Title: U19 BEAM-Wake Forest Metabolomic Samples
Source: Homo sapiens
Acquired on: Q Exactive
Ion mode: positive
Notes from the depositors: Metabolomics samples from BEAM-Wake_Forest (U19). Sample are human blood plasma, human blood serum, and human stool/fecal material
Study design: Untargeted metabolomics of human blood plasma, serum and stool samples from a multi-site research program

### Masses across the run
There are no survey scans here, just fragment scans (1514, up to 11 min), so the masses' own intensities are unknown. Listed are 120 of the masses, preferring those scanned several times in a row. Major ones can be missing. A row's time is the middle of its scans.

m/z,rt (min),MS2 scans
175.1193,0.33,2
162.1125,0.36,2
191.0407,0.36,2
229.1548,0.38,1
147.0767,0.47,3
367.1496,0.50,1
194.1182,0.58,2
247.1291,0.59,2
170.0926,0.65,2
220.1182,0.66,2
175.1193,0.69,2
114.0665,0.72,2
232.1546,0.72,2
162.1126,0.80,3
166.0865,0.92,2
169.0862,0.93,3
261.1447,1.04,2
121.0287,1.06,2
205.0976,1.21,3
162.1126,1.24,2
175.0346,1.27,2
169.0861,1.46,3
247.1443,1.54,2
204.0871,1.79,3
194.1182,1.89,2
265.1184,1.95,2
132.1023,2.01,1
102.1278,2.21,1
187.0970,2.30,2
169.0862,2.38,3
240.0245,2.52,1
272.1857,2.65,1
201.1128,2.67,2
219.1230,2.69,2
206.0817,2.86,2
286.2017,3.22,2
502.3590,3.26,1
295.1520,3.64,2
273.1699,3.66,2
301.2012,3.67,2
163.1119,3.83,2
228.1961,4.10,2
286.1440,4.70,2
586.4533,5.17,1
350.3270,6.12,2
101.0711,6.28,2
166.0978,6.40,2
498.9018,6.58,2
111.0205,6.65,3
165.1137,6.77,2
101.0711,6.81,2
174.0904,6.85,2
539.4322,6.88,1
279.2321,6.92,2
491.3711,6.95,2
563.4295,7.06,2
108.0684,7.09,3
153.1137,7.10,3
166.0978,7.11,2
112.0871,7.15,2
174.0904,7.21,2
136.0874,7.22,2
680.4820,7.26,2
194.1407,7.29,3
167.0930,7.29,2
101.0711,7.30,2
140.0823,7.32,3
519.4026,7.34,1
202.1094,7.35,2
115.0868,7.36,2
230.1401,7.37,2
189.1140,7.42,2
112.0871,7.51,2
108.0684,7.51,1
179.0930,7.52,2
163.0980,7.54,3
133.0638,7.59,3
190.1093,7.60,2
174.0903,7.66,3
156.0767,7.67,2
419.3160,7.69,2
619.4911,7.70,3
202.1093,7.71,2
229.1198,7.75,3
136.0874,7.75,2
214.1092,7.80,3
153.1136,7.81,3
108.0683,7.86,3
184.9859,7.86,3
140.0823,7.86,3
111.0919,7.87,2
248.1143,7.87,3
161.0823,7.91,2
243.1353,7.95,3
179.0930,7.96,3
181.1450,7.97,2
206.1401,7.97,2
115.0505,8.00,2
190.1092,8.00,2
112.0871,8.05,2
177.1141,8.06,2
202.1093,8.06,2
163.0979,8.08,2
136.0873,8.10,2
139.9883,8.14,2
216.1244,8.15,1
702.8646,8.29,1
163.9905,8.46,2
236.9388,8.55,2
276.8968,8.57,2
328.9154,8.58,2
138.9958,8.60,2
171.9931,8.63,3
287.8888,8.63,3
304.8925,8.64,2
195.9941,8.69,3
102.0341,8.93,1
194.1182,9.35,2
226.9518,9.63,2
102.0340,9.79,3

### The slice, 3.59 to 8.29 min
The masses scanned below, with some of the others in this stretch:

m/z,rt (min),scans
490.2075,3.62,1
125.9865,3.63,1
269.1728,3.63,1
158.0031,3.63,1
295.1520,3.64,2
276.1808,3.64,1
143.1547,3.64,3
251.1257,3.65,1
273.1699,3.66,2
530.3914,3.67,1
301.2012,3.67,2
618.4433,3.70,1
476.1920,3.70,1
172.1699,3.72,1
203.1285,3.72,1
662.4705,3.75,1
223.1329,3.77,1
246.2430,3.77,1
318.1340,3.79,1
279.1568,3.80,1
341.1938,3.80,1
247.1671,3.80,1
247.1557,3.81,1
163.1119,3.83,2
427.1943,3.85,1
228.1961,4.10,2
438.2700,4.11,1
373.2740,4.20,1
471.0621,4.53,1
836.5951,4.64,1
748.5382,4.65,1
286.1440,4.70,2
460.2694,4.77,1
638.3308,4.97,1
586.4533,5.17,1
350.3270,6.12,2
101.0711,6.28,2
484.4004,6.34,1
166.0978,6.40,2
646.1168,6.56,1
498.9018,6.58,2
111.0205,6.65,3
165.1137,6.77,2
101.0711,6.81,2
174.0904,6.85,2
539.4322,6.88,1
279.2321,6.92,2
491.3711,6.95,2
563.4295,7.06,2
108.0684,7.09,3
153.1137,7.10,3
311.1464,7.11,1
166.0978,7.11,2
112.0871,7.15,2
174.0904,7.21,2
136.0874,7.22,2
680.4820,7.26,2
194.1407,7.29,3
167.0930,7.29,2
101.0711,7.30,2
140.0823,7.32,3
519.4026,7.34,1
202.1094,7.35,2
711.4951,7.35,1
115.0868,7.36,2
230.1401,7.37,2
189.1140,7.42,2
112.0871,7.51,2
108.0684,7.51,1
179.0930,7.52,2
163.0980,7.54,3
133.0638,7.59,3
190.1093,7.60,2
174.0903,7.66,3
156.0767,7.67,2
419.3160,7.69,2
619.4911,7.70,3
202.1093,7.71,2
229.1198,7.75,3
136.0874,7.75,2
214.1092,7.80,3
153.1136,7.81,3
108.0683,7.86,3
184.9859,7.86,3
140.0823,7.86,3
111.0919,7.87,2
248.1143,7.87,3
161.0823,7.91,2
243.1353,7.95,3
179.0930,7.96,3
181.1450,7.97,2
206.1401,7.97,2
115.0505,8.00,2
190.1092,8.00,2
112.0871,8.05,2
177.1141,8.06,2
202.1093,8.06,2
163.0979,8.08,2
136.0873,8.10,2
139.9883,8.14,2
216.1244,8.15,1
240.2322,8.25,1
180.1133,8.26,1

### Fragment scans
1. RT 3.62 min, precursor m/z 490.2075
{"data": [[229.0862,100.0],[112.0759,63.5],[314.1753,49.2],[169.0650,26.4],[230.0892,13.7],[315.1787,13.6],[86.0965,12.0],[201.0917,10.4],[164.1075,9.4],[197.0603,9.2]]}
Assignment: Likely formula C25H31NO9 ([M+H]+, ion C25H32NO9+). Confidence 0.88.
Ranked candidates for C25H31NO9 [M+H]+: 0.15 COc1cc(C=CC=CC=CC(=O)N2CCCCC2)ccc1OC1OC(C(=O)O)C(O)C(O)C1O (in silico); 0.85 something else
Peak formulas, by exact mass: 314.1753 = C19H24NO3+ (loss of C6H8O6); 229.0862 = C14H13O3+; 201.0917 = C13H13O2+; 197.0603 = C13H9O2+; 169.0650 = C12H9O+; 164.1075 = C10H14NO+; 112.0759 = C6H10NO+; 86.0965 = C5H12N+

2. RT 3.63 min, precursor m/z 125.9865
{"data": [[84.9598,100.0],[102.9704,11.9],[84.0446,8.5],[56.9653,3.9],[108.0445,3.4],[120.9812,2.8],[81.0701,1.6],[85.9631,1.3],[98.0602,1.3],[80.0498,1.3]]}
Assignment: Reads as calcium adduct ion (CaC3H4NO2+). Confidence 0.65.

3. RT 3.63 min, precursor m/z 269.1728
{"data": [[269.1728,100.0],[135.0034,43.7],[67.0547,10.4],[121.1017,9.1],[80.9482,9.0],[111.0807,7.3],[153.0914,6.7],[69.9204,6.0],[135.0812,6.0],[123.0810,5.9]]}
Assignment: Ion formula C13H26NaO4+; adduct and structure open. This ion alone may not settle the call.

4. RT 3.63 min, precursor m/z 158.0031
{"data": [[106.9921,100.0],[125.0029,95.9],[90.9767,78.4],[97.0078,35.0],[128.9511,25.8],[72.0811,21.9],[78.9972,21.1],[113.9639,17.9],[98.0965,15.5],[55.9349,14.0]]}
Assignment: No confident formula. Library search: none.

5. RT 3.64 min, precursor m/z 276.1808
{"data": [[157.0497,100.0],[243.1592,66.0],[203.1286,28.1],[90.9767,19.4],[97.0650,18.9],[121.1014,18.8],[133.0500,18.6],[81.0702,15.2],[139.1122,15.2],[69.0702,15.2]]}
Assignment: Best ion formula, uncertain: C13H26NO5+.

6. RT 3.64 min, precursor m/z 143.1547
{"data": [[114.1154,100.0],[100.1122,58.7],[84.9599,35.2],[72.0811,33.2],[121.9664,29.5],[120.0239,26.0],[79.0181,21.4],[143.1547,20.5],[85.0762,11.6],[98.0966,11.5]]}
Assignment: Likely formula C8H18N2 ([M+H]+, ion C8H19N2+). Confidence 0.84.
Peak formulas, by exact mass: 143.1547 = C8H19N2+ (precursor); 100.1122 = C6H14N+ (loss of C2H5N); 98.0966 = C6H12N+ (loss of C2H7N); 85.0762 = C4H9N2+ (loss of C4H10); 72.0811 = C4H10N+ (loss of C4H9N)

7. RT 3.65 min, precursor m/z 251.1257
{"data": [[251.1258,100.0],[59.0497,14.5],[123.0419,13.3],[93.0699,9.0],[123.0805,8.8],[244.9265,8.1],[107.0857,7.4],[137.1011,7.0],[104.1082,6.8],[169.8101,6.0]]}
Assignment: Best ion formula, uncertain: C12H20NaO4+. Confidence 0.71.
Peak formulas, by exact mass: 251.1258 = C12H20NaO4+ (precursor); 123.0805 = C8H11O+ (loss of C4H9NaO3); 123.0419 = C5H8NaO2+ (loss of C7H12O2); 107.0857 = C8H11+ (loss of C4H9NaO4); 93.0699 = C7H9+ (loss of C5H11NaO4); 59.0497 = C3H7O+ (loss of C9H13NaO3)

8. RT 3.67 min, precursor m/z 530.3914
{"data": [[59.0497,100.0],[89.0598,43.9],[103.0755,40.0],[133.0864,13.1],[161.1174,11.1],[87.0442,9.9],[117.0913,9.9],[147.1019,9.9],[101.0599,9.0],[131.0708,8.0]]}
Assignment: Best ion formula, uncertain: C25H56NO10+. Confidence 0.60.
Ranked candidates for C25H52O10 [M+NH4]+: 0.44 CCCCCCOCCOCCOCCOCCOCCOCCOCCOCCOCCOC; 0.56 something else
Peak formulas, by exact mass: 161.1174 = C8H17O3+; 147.1019 = C7H15O3+; 133.0864 = C6H13O3+; 131.0708 = C6H11O3+; 117.0913 = C6H13O2+; 103.0755 = C5H11O2+; 101.0599 = C5H9O2+; 89.0598 = C4H9O2+; 87.0442 = C4H7O2+; 59.0497 = C3H7O+

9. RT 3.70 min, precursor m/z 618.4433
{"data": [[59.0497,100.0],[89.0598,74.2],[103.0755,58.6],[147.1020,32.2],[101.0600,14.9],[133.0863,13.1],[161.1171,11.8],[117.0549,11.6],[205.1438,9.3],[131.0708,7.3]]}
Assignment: Likely formula C29H60O12 ([M+NH4]+, ion C29H64NO12+). Confidence 0.85.
Ranked candidates for C29H60O12 [M+NH4]+: 0.44 CCCCCCOCCOCCOCCOCCOCCOCCOCCOCCOCCOCCOCCOC; 0.56 something else
Peak formulas, by exact mass: 205.1438 = C10H21O4+; 161.1171 = C8H17O3+; 147.1020 = C7H15O3+; 133.0863 = C6H13O3+; 131.0708 = C6H11O3+; 117.0549 = C5H9O3+; 103.0755 = C5H11O2+; 101.0600 = C5H9O2+; 89.0598 = C4H9O2+; 59.0497 = C3H7O+

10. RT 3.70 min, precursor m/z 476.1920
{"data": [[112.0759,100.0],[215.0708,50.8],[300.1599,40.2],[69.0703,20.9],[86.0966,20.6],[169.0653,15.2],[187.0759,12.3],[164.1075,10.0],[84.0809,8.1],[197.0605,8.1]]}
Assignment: Likely formula C24H29NO9 ([M+H]+, ion C24H30NO9+). Confidence 0.82.
Peak formulas, by exact mass: 300.1599 = C18H22NO3+ (loss of C6H8O6); 215.0708 = C13H11O3+; 197.0605 = C13H9O2+; 187.0759 = C12H11O2+; 169.0653 = C12H9O+; 164.1075 = C10H14NO+; 112.0759 = C6H10NO+; 86.0966 = C5H12N+; 84.0809 = C5H10N+; 69.0703 = C5H9+

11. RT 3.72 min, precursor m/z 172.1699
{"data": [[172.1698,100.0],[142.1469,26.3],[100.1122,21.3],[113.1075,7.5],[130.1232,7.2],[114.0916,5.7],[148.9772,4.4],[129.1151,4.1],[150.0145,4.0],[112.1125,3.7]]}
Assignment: Ion formula C10H22NO+; adduct and structure open.

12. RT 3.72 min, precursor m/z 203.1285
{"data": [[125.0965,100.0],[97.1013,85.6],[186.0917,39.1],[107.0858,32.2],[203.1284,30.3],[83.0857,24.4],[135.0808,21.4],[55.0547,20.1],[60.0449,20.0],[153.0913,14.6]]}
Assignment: Tentatively Sebacic acid, O=C(O)CCCCCCCCC(=O)O or a related isomer (C10H18O4, [M+H]+). Confidence 0.68.
Peak formulas, by exact mass: 203.1284 = C10H19O4+ (precursor); 153.0913 = C9H13O2+; 135.0808 = C9H11O+; 125.0965 = C8H13O+ (loss of C2H6O3); 107.0858 = C8H11+; 97.1013 = C7H13+ (loss of C3H6O4); 83.0857 = C6H11+ (loss of C4H8O4); 55.0547 = C4H7+ (loss of C6H12O4)

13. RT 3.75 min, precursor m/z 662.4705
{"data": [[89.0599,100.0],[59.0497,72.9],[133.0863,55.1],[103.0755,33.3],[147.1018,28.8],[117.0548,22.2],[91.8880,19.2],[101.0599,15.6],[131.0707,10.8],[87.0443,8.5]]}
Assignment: Best ion formula, uncertain: C31H68NO13+. Confidence 0.81.
Ranked candidates for C31H64O13 [M+NH4]+: 0.49 CCCCCCOCCOCCOCCOCCOCCOCCOCCOCCOCCOCCOCCOCCOC; 0.51 something else
Peak formulas, by exact mass: 147.1018 = C7H15O3+; 133.0863 = C6H13O3+; 131.0707 = C6H11O3+; 117.0548 = C5H9O3+; 103.0755 = C5H11O2+; 101.0599 = C5H9O2+; 89.0599 = C4H9O2+; 87.0443 = C4H7O2+; 59.0497 = C3H7O+

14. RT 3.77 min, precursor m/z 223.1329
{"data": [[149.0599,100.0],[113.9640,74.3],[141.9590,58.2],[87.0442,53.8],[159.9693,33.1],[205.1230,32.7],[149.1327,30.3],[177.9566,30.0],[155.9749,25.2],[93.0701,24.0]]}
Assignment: Ion formula C13H19O3+; adduct and structure open. Confidence 0.98.
Peak formulas, by exact mass: 205.1230 = C13H17O2+ (loss of H2O); 149.1327 = C11H17+ (loss of C2H2O3); 149.0599 = C9H9O2+ (loss of C4H10O); 93.0701 = C7H9+ (loss of C6H10O3); 87.0442 = C4H7O2+ (loss of C9H12O)

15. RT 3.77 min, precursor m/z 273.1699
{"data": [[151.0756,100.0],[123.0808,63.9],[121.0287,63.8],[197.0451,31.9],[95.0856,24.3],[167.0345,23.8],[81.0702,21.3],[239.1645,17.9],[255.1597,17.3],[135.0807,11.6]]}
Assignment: Best ion formula, uncertain: C14H25O5+. Confidence 0.59.
Peak formulas, by exact mass: 255.1597 = C14H23O4+ (loss of H2O); 135.0807 = C9H11O+; 123.0808 = C8H11O+ (loss of C6H14O4); 121.0287 = C7H5O2+; 95.0856 = C7H11+ (loss of C7H14O5); 81.0702 = C6H9+ (loss of C8H16O5)

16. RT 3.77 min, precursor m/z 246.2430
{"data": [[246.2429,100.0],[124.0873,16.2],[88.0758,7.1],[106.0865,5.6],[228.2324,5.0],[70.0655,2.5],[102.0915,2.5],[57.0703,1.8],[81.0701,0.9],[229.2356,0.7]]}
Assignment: Ion formula C14H32NO2+; adduct and structure open. Confidence 1.00.
Peak formulas, by exact mass: 246.2429 = C14H32NO2+ (precursor); 228.2324 = C14H30NO+ (loss of H2O); 81.0701 = C6H9+; 57.0703 = C4H9+ (loss of C10H23NO2)

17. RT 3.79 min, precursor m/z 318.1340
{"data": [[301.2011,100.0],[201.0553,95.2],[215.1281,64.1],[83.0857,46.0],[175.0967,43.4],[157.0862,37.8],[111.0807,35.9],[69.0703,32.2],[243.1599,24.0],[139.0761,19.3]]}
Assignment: Best ion formula, uncertain: C17H20NO5+. Confidence 0.58.
Ranked candidates: 0.29 CC=C(C)C(=O)OC1c2c(ccc3ccc(=O)oc23)OC1C as [M+NH4]+; 0.04 CC(C)C(NC(=O)C=CC=Cc1ccc2c(c1)OCO2)C(=O)O as [M+H]+; 0.04 CC(C)=CC(=O)OC1c2c(ccc3ccc(=O)oc23)OC1C as [M+NH4]+ (in silico); 0.63 something else
Peak formulas, by exact mass: 201.0553 = C12H9O3+ (loss of C5H11NO2); 175.0967 = C8H15O4+ (loss of C9H5NO); 157.0862 = C8H13O3+ (loss of C9H7NO2); 139.0761 = C8H11O2+ (loss of C9H9NO3); 111.0807 = C7H11O+; 83.0857 = C6H11+; 69.0703 = C5H9+

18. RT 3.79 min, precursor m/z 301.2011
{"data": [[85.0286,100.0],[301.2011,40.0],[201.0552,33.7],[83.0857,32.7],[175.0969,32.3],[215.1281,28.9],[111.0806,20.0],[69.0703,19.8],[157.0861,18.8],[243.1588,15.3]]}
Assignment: Best ion formula, uncertain: C16H29O5+. This scan alone may not settle the call. Confidence 0.72.
Peak formulas, by exact mass: 301.2011 = C16H29O5+ (precursor); 243.1588 = C13H23O4+ (loss of C3H6O); 215.1281 = C11H19O4+ (loss of C5H10O); 175.0969 = C8H15O4+ (loss of C8H14O); 157.0861 = C8H13O3+ (loss of C8H16O2); 111.0806 = C7H11O+ (loss of C9H18O4); 85.0286 = C4H5O2+; 83.0857 = C6H11+; 69.0703 = C5H9+

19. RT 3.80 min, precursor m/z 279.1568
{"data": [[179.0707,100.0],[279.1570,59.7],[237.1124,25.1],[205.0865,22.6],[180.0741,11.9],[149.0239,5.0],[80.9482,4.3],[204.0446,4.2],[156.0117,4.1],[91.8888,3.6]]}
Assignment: Ion formula C14H24NaO4+; adduct and structure open. This ion alone may not settle the call. Some main peaks are unassigned, so the spectrum may be mixed.

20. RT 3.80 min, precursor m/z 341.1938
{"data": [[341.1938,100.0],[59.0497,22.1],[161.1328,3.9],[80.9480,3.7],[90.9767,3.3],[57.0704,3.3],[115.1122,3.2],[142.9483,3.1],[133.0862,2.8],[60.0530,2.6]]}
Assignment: Likely formula C16H30O6 ([M+Na]+, ion C16H30NaO6+). This scan alone may not settle the call. Confidence 0.84.
Peak formulas, by exact mass: 341.1938 = C16H30NaO6+ (precursor); 161.1328 = C12H17+; 133.0862 = C6H13O3+; 115.1122 = C7H15O+; 59.0497 = C3H7O+; 57.0704 = C4H9+

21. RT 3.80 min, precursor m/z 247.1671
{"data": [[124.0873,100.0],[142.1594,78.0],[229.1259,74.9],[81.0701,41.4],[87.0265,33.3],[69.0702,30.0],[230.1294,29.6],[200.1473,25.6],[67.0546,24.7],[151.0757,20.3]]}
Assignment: Best ion formula, uncertain: C12H19N6+. This scan alone may not settle the call.

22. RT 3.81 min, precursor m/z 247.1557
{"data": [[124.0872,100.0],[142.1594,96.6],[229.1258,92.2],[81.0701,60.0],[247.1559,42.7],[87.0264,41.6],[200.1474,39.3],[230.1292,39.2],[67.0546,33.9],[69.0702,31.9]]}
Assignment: Ion formula C12H24NO2S+; adduct and structure open. The selected precursor is its M+1 isotope peak. Confidence 0.94.

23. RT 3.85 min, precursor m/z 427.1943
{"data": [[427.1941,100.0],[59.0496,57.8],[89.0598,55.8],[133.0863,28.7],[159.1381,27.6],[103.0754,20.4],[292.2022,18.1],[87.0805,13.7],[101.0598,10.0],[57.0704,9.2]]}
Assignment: Likely formula C19H32O9 ([M+Na]+, ion C19H32NaO9+). This ion alone may not settle the call. Confidence 0.90.
Peak formulas, by exact mass: 427.1941 = C19H32NaO9+ (precursor); 159.1381 = C9H19O2+; 133.0863 = C6H13O3+; 103.0754 = C5H11O2+; 101.0598 = C5H9O2+; 89.0598 = C4H9O2+; 87.0805 = C5H11O+; 59.0496 = C3H7O+; 57.0704 = C4H9+

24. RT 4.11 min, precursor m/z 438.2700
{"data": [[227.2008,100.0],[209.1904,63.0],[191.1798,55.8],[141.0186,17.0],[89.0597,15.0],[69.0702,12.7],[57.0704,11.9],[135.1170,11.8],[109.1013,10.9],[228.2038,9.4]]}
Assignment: Likely formula C20H36O9 ([M+NH4]+, ion C20H40NO9+). Confidence 0.95.
Peak formulas, by exact mass: 227.2008 = C14H27O2+; 209.1904 = C14H25O+; 191.1798 = C14H23+; 141.0186 = C6H5O4+; 135.1170 = C10H15+; 109.1013 = C8H13+; 89.0597 = C4H9O2+; 69.0702 = C5H9+; 57.0704 = C4H9+

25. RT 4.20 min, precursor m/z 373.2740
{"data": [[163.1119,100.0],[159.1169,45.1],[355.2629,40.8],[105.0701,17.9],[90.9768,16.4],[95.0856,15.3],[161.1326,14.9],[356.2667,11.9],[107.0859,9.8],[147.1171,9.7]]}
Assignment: Ion formula C24H37O3+; adduct and structure open. Confidence 0.99.
Peak formulas, by exact mass: 355.2629 = C24H35O2+ (loss of H2O); 163.1119 = C11H15O+; 161.1326 = C12H17+; 159.1169 = C12H15+; 147.1171 = C11H15+; 107.0859 = C8H11+; 105.0701 = C8H9+; 95.0856 = C7H11+

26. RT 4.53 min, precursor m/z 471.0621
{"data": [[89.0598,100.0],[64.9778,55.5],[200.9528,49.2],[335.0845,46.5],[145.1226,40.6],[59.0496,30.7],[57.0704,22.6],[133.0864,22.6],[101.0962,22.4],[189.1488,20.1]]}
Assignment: By mass alone: 145.1226 C8H17O2+, 133.0864 C6H13O3+, 101.0962 C6H13O+, 89.0598 C4H9O2+, 59.0496 C3H7O+, 57.0704 C4H9+. Possible markers: 133.0864 (polyethylene glycol unit), 89.0598 (polyethylene glycol unit). No confident formula. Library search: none.

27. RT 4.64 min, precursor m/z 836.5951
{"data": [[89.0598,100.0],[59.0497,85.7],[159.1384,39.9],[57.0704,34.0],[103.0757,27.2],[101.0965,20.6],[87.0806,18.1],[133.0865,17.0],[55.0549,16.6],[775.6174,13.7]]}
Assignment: By mass alone: 159.1384 C9H19O2+, 133.0865 C6H13O3+, 103.0757 C5H11O2+, 101.0965 C6H13O+, 89.0598 C4H9O2+, 87.0806 C5H11O+, 59.0497 C3H7O+, 57.0704 C4H9+. Possible markers: 133.0865 (polyethylene glycol unit), 89.0598 (polyethylene glycol unit). No confident formula. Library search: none.

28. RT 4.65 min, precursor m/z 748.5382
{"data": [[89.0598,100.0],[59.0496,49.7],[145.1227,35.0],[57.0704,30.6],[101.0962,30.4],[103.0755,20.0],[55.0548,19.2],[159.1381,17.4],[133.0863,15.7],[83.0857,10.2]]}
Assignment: By mass alone: 159.1381 C9H19O2+, 145.1227 C8H17O2+, 133.0863 C6H13O3+, 103.0755 C5H11O2+, 101.0962 C6H13O+, 89.0598 C4H9O2+, 83.0857 C6H11+, 59.0496 C3H7O+, 57.0704 C4H9+, 55.0548 C4H7+. Possible markers: 133.0863 (polyethylene glycol unit), 89.0598 (polyethylene glycol unit). Ranked ion formulas (unconfirmed): C43H74NO9+, score 0.15. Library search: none.

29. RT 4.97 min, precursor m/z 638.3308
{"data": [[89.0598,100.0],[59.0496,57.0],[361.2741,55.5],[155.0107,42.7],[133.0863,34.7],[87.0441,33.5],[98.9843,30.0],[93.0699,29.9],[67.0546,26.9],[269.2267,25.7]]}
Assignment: Tentatively the lipid LPI 20:4 (C29H49O12P, [M+NH4]+). This ion alone may not settle the call. Confidence 0.53.
Peak formulas, by exact mass: 361.2741 = C23H37O3+; 269.2267 = C20H29+; 155.0107 = C3H8O5P+; 133.0863 = C6H13O3+; 98.9843 = H4O4P+; 93.0699 = C7H9+; 89.0598 = C4H9O2+; 87.0441 = C4H7O2+; 67.0546 = C5H7+; 59.0496 = C3H7O+

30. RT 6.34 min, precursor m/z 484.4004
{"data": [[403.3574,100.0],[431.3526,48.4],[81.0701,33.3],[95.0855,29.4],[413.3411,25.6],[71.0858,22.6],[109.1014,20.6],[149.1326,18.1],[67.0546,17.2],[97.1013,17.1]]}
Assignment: Ion formula C28H54NO5+; adduct and structure open. Confidence 0.91.
Peak formulas, by exact mass: 431.3526 = C28H47O3+ (loss of 2 H2O + NH3); 413.3411 = C28H45O2+; 403.3574 = C27H47O2+; 149.1326 = C11H17+; 109.1014 = C8H13+; 97.1013 = C7H13+; 95.0855 = C7H11+; 81.0701 = C6H9+; 71.0858 = C5H11+; 67.0546 = C5H7+

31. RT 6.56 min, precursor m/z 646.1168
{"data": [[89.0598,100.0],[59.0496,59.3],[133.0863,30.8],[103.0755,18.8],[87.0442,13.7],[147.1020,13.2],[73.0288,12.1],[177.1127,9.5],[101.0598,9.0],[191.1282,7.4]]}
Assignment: By mass alone: 147.1020 C7H15O3+, 133.0863 C6H13O3+, 103.0755 C5H11O2+, 101.0598 C5H9O2+, 89.0598 C4H9O2+, 87.0442 C4H7O2+, 73.0288 C3H5O2+, 59.0496 C3H7O+. Possible markers: 133.0863 (polyethylene glycol unit), 89.0598 (polyethylene glycol unit). Ranked ion formulas (unconfirmed): C25H29NO17P+, score 0.11. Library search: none.

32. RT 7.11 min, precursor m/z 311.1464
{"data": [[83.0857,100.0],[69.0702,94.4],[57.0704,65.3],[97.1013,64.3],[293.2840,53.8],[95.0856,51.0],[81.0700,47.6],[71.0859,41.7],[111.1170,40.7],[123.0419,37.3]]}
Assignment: Likely formula C14H24O6 ([M+Na]+, ion C14H24NaO6+). Confidence 0.92.
Peak formulas, by exact mass: 123.0419 = C5H8NaO2+ (loss of C9H16O4); 111.1170 = C8H15+; 97.1013 = C7H13+; 95.0856 = C7H11+; 83.0857 = C6H11+; 81.0700 = C6H9+; 71.0859 = C5H11+; 69.0702 = C5H9+; 57.0704 = C4H9+

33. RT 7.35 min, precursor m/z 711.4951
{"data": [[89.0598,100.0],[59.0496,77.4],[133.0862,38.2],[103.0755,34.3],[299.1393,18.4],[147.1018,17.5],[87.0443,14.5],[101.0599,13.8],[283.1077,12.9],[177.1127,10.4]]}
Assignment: By mass alone: 147.1018 C7H15O3+, 133.0862 C6H13O3+, 103.0755 C5H11O2+, 101.0599 C5H9O2+, 89.0598 C4H9O2+, 87.0443 C4H7O2+, 59.0496 C3H7O+. Possible markers: 133.0862 (polyethylene glycol unit), 89.0598 (polyethylene glycol unit). No confident formula. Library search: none.

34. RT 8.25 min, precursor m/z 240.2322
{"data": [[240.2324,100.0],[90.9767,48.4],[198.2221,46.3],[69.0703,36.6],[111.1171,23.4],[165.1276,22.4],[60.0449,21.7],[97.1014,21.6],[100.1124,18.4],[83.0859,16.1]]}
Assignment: Ion formula C15H30NO+; adduct and structure open. Confidence 1.00.
Peak formulas, by exact mass: 240.2324 = C15H30NO+ (precursor); 198.2221 = C13H28N+ (loss of C2H2O); 111.1171 = C8H15+ (loss of C7H15NO); 100.1124 = C6H14N+ (loss of C9H16O); 97.1014 = C7H13+ (loss of C8H17NO); 83.0859 = C6H11+ (loss of C9H19NO); 69.0703 = C5H9+ (loss of C10H21NO); 60.0449 = C2H6NO+ (loss of C13H24)

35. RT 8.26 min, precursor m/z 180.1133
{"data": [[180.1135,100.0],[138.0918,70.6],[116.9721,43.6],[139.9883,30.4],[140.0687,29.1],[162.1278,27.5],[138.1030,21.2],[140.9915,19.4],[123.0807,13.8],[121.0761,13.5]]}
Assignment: Best ion formula, uncertain: C9H14N3O+. The call may need more than this one scan. Confidence 0.84.
Peak formulas, by exact mass: 180.1135 = C9H14N3O+ (precursor); 138.1030 = C7H12N3+ (loss of C2H2O); 138.0918 = C8H12NO+ (loss of CH2N2); 123.0807 = C8H11O+ (loss of CH3N3); 121.0761 = C7H9N2+ (loss of C2H5NO)

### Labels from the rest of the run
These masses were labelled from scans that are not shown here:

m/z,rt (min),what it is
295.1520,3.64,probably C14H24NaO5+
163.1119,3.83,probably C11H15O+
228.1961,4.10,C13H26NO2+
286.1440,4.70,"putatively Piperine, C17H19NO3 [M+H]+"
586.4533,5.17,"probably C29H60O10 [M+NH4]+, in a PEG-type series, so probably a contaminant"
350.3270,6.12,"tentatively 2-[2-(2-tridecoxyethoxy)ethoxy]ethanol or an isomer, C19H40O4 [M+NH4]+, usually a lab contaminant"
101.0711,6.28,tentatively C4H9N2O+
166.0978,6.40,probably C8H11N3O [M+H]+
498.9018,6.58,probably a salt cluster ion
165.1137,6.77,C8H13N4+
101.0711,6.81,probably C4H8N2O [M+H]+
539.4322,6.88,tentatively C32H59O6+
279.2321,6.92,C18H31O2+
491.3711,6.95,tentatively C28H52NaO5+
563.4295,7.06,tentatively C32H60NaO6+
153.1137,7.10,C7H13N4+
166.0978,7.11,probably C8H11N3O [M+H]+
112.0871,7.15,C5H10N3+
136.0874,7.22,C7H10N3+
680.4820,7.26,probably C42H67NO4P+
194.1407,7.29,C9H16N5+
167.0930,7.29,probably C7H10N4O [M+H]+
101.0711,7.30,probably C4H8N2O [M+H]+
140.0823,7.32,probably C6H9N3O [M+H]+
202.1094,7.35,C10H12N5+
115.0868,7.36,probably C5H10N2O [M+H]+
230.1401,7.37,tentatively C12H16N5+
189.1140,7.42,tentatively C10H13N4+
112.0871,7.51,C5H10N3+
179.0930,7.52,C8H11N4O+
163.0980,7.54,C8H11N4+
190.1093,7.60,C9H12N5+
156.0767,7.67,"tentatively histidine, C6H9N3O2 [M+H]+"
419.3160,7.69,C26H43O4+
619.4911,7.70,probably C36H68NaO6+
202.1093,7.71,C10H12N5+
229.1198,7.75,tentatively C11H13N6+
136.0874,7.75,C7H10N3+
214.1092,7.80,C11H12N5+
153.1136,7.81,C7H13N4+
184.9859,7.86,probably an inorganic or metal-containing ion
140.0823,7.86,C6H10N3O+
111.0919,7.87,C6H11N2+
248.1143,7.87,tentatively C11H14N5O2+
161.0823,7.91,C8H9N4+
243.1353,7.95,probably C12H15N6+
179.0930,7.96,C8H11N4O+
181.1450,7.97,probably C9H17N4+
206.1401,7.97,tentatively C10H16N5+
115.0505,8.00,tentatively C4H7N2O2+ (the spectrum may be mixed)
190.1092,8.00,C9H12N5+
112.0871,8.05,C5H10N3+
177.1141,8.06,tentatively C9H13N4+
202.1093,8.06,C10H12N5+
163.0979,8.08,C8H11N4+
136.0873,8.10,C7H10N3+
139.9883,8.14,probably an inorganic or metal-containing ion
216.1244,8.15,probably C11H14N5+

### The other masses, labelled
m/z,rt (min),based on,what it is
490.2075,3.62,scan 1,probably C25H31NO9 [M+H]+
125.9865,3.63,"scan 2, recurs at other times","probably a calcium adduct ion (perhaps background, or a peak's tail)"
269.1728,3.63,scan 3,probably C13H26NaO4+
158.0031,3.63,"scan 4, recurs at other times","unassigned (perhaps background, or a peak's tail)"
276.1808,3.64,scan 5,tentatively C13H26NO5+
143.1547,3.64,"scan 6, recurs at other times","probably C8H18N2 [M+H]+ (perhaps background, or a peak's tail)"
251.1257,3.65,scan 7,tentatively C12H20NaO4+
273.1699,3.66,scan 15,tentatively C14H25O5+
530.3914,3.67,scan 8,tentatively C25H56NO10+
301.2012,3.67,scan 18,tentatively C16H29O5+
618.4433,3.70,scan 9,probably C29H60O12 [M+NH4]+
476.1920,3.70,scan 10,probably C24H29NO9 [M+H]+
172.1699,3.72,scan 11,probably C10H22NO+
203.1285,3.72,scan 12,"tentatively Sebacic acid or an isomer, C10H18O4 [M+H]+"
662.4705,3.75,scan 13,tentatively C31H68NO13+
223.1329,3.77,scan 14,C13H19O3+
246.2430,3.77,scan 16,C14H32NO2+
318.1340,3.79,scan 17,tentatively C17H20NO5+
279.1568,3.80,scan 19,probably C14H24NaO4+ (the spectrum may be mixed)
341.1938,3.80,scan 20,probably C16H30O6 [M+Na]+
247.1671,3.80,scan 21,tentatively C12H19N6+
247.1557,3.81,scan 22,perhaps an isotope peak of C12H24NO2S+
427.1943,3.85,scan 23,probably C19H32O9 [M+Na]+
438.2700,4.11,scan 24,probably C20H36O9 [M+NH4]+
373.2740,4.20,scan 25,C24H37O3+
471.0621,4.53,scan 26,unassigned
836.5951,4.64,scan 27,unassigned
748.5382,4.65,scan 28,unassigned
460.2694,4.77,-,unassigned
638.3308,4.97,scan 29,"tentatively LPI 20:4, C29H49O12P [M+NH4]+"
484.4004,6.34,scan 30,C28H54NO5+
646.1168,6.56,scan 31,unassigned
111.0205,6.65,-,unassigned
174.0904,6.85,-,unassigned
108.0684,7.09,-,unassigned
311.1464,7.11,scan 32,probably C14H24O6 [M+Na]+
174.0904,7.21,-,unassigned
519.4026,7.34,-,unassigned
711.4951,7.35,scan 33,unassigned
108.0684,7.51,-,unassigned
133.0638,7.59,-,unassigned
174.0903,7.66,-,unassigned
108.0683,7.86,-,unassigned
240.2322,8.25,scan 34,C15H30NO+
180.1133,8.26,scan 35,tentatively C9H14N3O+